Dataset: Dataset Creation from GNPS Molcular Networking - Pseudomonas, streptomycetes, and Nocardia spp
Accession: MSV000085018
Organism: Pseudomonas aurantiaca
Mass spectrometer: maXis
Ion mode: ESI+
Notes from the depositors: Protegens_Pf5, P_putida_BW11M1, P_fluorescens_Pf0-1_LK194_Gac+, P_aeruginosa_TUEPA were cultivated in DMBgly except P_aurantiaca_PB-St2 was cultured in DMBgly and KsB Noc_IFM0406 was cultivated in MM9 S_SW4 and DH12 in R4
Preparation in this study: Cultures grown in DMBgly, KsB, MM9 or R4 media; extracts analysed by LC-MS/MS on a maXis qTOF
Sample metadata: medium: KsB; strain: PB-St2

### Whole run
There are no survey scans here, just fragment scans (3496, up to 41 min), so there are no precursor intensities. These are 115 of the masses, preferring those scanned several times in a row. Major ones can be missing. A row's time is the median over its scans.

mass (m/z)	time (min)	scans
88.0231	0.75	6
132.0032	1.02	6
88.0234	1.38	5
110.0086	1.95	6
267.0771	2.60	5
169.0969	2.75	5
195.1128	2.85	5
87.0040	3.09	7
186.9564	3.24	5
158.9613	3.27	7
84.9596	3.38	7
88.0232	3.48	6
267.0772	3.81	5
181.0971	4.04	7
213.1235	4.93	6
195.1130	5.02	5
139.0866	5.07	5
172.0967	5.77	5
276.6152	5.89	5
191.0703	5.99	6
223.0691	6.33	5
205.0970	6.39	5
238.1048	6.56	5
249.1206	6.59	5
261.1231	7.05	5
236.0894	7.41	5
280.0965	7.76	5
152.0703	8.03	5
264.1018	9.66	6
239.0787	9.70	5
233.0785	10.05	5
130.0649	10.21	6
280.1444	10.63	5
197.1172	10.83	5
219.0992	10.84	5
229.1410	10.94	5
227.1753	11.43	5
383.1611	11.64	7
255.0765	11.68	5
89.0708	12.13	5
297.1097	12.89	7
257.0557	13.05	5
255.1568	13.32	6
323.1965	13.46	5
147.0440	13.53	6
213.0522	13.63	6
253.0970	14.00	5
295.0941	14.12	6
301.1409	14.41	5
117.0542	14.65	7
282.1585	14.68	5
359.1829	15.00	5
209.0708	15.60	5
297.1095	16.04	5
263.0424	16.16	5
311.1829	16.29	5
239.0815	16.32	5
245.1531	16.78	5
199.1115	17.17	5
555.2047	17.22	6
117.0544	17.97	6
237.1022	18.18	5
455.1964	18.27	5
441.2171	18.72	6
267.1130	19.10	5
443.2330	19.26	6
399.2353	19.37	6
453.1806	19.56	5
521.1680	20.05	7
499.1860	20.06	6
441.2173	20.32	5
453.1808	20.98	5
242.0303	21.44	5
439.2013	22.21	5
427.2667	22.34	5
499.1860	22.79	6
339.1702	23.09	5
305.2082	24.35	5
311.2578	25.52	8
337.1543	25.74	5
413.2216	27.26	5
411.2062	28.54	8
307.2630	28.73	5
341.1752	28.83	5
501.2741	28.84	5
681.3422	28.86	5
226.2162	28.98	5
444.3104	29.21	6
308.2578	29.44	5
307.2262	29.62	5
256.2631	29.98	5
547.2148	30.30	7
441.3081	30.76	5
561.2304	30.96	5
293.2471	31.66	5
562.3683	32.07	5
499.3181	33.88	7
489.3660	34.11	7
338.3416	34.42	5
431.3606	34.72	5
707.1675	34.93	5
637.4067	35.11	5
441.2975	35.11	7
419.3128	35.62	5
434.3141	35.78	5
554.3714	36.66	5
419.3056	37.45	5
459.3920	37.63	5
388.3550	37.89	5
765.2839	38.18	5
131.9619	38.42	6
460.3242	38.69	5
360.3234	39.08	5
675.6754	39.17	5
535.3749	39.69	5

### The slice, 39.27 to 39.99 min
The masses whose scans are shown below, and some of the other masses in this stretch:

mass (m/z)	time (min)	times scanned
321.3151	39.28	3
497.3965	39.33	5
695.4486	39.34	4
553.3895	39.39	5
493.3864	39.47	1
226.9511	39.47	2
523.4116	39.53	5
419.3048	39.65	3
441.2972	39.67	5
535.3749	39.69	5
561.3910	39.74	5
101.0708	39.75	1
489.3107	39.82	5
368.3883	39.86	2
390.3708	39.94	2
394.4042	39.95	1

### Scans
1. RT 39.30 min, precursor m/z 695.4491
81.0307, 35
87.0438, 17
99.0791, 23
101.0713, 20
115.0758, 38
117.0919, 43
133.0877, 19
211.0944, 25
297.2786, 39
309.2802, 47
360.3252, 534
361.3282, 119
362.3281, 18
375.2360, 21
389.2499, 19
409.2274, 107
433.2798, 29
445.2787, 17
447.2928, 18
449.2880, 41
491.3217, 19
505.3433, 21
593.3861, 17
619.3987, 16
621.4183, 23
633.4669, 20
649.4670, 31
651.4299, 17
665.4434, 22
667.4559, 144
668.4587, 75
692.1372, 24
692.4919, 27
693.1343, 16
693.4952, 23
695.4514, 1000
Losses from the precursor: CO to 667.4559. Low-mass fragments fit 117.0919 C6H13O2+, 115.0758 C6H11O2+.

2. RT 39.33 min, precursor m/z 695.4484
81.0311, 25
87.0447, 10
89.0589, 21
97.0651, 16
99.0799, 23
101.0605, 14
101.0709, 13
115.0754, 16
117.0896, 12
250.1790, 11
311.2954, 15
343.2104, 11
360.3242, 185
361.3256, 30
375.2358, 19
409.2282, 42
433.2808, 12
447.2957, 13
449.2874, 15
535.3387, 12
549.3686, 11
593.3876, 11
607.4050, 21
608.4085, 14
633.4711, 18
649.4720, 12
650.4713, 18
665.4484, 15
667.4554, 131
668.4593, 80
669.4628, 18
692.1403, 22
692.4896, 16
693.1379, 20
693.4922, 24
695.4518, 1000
Losses from the precursor: CO to 667.4554. Low-mass fragments fit 115.0754 C6H11O2+, 101.0709 C4H9N2O+, 101.0605 C5H9O2+, 97.0651 C6H9O+, 87.0447 C4H7O2+.

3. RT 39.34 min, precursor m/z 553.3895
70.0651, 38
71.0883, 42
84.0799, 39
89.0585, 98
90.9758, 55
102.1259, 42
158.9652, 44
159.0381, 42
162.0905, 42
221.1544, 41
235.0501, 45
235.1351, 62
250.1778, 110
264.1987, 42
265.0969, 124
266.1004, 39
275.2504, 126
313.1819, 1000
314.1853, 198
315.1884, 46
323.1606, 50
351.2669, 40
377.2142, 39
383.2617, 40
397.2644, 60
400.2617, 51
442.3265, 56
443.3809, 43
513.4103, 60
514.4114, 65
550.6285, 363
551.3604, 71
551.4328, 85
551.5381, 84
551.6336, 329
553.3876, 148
Best ion formula, uncertain: C30H58NaO5S+. A better scan would help confirm this.

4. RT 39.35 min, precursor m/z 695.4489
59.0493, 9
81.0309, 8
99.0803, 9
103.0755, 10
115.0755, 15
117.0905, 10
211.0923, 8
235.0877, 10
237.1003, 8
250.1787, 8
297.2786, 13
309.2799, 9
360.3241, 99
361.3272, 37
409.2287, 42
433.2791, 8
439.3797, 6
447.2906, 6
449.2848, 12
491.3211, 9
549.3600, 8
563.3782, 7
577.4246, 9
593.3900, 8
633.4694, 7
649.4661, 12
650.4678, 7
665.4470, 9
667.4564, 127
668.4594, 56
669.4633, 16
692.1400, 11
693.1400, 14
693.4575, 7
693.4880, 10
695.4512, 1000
Losses from the precursor: CO to 667.4564. Low-mass fragments fit 115.0755 C6H11O2+, 103.0755 C5H11O2+, 99.0803 C6H11O+, 59.0493 C3H7O+.

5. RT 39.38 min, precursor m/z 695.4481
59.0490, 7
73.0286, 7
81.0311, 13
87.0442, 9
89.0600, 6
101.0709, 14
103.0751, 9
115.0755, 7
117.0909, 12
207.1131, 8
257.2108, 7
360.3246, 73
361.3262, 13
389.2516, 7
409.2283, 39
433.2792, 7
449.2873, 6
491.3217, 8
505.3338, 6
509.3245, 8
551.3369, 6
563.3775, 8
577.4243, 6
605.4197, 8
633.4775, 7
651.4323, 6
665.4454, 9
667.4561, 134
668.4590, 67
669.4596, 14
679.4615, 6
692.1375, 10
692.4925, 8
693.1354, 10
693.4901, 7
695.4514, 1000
Losses from the precursor: CO to 667.4561. Low-mass fragments fit 115.0755 C6H11O2+, 101.0709 C4H9N2O+, 87.0442 C4H7O2+, 73.0286 C3H5O2+, 59.0490 C3H7O+.

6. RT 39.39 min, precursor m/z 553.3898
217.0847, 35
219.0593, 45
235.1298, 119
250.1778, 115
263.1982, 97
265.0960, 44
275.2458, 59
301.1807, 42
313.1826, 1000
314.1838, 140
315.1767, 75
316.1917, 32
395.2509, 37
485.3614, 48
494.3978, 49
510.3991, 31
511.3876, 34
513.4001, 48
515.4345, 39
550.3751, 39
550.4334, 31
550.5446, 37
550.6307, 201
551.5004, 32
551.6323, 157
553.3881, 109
Best ion formula, uncertain: C30H58NaO5S+. A better scan would help confirm this.
Fragment ions: 263.1982 C15H28NaO2+ | 313.1826 C15H30NaO3S+ | 513.4001 C30H57O4S+ (HNaO lost) | 553.3881 C30H58NaO5S+ precursor
Ranked candidates for C30H58O5S [M+Na]+: Didodecyl 3,3'-sulphinylbispropionate, CCCCCCCCCCCCOC(=O)CC[S+]([O-])CCC(=O)OCCCCCCCCCCCC (24%) | none of these (76%)

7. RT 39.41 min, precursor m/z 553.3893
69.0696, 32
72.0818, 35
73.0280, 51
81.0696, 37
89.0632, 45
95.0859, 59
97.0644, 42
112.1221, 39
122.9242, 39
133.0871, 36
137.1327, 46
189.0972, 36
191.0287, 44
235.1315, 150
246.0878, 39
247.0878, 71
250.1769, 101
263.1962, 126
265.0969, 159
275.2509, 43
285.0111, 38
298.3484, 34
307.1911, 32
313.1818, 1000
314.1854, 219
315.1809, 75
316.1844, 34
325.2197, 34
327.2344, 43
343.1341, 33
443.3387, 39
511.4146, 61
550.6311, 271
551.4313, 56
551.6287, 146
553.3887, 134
Best ion formula, uncertain: C30H58NaO5S+. A better scan would help confirm this.
Fragment ions: 73.0280 C3H5O2+ | 95.0859 C7H11+ | 97.0644 C6H9O+ | 137.1327 C10H17+ | 235.1315 C12H20NaO3+ | 313.1818 C15H30NaO3S+ | 327.2344 C17H36NaO2S+ | 553.3887 C30H58NaO5S+ precursor
Ranked candidates for C30H58O5S [M+Na]+: Didodecyl 3,3'-sulphinylbispropionate, CCCCCCCCCCCCOC(=O)CC[S+]([O-])CCC(=O)OCCCCCCCCCCCC (24%) | none of these (76%)

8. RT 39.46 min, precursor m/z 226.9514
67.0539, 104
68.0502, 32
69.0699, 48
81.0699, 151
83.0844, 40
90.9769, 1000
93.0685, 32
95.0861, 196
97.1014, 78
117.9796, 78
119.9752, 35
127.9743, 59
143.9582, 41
Likely salt cluster ion.

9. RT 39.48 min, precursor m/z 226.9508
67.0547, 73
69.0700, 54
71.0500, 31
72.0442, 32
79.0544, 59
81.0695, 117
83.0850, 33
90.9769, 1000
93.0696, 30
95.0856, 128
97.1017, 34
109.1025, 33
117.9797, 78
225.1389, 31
Likely salt cluster ion.

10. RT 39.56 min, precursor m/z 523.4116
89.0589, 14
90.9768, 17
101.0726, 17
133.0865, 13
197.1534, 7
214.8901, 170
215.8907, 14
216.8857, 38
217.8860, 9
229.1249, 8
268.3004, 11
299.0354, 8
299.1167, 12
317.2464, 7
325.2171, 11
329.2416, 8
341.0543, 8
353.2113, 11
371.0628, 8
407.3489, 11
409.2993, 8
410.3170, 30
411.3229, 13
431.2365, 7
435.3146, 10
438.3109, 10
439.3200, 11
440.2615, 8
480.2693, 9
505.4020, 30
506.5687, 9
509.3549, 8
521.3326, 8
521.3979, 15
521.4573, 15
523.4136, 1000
Losses from the precursor: H2O to 505.4020. Low-mass fragments fit 133.0865 C6H13O3+.

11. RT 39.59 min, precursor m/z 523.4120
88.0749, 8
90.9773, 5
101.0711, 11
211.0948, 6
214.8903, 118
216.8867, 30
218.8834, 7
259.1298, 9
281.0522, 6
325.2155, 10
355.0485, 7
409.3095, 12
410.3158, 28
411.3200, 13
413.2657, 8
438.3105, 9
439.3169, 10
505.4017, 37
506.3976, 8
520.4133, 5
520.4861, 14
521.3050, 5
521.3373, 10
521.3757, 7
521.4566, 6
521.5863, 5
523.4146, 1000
Losses from the precursor: H2O to 505.4017. Low-mass fragments fit 101.0711 C4H9N2O+.

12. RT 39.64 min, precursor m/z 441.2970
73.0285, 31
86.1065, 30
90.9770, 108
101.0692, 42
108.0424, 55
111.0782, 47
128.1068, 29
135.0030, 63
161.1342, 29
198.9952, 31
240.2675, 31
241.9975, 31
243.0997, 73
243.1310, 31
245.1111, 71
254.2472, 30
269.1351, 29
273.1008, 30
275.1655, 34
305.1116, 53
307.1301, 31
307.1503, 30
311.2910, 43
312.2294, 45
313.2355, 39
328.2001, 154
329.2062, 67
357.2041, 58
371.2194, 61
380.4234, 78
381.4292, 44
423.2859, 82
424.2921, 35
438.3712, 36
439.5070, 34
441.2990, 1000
Low-mass fragments fit 73.0285 C3H5O2+.

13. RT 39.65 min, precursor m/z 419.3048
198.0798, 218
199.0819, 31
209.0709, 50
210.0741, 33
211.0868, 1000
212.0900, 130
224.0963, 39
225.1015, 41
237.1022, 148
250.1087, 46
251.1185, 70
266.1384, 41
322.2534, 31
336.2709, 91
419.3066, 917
Best ion formula, uncertain: C28H39N2O+.
Fragment ions: 198.0798 C12H10N2O+• | 209.0709 C13H9N2O+ | 211.0868 C13H11N2O+ | 237.1022 C15H13N2O+ | 251.1185 C16H15N2O+ | 419.3066 C28H39N2O+ precursor

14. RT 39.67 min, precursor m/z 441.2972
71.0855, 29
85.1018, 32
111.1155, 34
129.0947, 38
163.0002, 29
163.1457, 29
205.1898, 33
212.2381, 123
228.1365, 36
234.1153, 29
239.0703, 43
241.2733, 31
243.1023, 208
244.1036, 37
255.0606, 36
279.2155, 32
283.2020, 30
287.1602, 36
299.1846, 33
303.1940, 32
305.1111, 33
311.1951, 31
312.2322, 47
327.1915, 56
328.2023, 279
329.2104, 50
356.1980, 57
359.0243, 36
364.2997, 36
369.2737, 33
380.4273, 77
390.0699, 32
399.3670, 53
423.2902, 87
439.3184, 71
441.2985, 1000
Low-mass fragments fit 85.1018 C6H13+, 71.0855 C5H11+.

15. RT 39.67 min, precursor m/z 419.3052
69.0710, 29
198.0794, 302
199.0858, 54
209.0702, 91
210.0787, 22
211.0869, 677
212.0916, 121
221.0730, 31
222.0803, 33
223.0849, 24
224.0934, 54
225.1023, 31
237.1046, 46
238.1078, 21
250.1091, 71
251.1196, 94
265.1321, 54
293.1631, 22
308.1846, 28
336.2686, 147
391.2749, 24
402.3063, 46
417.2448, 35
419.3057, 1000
Best ion formula, uncertain: C28H39N2O+.
Fragment ions: 69.0710 C5H9+ | 198.0794 C12H10N2O+• | 211.0869 C13H11N2O+ | 225.1023 C14H13N2O+ | 336.2686 C24H34N+ (C4H5NO lost) | 419.3057 C28H39N2O+ precursor

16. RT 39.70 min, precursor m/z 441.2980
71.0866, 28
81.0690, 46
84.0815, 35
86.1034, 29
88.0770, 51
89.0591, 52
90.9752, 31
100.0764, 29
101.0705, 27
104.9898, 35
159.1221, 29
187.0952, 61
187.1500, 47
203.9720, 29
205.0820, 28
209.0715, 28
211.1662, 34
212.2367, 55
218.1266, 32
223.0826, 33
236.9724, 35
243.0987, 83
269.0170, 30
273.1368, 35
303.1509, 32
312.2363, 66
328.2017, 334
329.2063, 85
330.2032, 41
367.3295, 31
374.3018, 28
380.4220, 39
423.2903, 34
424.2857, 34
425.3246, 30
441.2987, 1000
Low-mass fragments fit 100.0764 C5H10NO+, 84.0815 C5H10N+.

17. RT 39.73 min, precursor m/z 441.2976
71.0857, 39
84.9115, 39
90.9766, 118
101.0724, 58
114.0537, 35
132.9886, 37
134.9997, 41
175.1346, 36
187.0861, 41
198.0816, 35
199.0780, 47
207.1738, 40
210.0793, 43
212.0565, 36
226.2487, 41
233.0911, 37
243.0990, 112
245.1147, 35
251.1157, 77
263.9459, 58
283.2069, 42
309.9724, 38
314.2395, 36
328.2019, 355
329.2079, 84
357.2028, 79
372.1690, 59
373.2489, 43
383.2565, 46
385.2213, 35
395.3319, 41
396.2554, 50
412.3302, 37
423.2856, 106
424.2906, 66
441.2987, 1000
Low-mass fragments fit 71.0857 C5H11+.

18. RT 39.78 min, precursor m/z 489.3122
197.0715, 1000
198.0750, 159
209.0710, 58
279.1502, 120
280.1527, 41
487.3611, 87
Best ion formula, uncertain: C31H41N2O3+.
Fragment ions: 197.0715 C12H9N2O+ | 209.0710 C13H9N2O+ | 279.1502 C18H19N2O+

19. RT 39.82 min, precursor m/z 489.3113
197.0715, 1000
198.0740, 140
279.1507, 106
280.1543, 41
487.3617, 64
Best ion formula, uncertain: C31H41N2O3+.
Fragment ions: 197.0715 C12H9N2O+ | 279.1507 C18H19N2O+

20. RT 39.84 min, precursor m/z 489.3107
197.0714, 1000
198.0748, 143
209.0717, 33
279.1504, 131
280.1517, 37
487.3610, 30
Best ion formula, uncertain: C31H41N2O3+.
Fragment ions: 197.0714 C12H9N2O+ | 279.1504 C18H19N2O+

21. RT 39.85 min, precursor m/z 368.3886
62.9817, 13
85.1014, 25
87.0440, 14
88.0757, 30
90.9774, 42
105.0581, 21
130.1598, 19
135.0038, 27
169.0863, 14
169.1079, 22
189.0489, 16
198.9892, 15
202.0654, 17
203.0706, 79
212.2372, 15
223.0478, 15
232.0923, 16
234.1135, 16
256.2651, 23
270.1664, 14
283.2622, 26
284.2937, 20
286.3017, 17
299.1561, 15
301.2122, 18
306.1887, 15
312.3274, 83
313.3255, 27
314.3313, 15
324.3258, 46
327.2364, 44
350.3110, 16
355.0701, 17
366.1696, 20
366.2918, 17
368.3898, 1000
Best ion formula, uncertain: C24H50NO+.

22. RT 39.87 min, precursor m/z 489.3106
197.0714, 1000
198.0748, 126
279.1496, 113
Best ion formula, uncertain: C31H41N2O3+.
Fragment ions: 197.0714 C12H9N2O+ | 279.1496 C18H19N2O+

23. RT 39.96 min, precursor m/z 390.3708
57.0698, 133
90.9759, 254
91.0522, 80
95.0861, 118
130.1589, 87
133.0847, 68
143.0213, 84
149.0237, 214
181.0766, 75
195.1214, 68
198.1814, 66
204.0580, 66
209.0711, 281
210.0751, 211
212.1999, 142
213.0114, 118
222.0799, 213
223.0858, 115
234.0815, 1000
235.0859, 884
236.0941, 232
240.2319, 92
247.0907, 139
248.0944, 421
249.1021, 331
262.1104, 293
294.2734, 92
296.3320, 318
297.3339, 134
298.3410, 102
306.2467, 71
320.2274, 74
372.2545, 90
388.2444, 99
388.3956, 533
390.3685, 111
Best ion formula, uncertain: C24H49NNaO+. This ion alone may not settle the call. Much of the strong signal is not assigned to this ion.

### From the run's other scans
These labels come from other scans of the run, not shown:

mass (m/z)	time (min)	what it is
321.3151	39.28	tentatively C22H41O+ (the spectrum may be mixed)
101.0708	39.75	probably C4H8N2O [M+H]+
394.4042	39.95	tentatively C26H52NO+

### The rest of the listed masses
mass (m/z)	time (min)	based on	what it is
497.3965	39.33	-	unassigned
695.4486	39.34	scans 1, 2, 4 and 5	unassigned
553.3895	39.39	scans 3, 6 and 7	tentatively C30H58NaO5S+
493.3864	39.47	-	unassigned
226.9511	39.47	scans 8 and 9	probably a salt cluster ion
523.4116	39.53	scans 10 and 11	unassigned
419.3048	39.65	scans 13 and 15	tentatively C28H39N2O+
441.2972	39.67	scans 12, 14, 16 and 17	unassigned
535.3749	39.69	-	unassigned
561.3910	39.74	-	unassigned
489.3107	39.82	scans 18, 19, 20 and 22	tentatively C31H41N2O3+
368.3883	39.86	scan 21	tentatively C24H50NO+
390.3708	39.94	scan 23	tentatively C24H49NNaO+ (the spectrum may be mixed)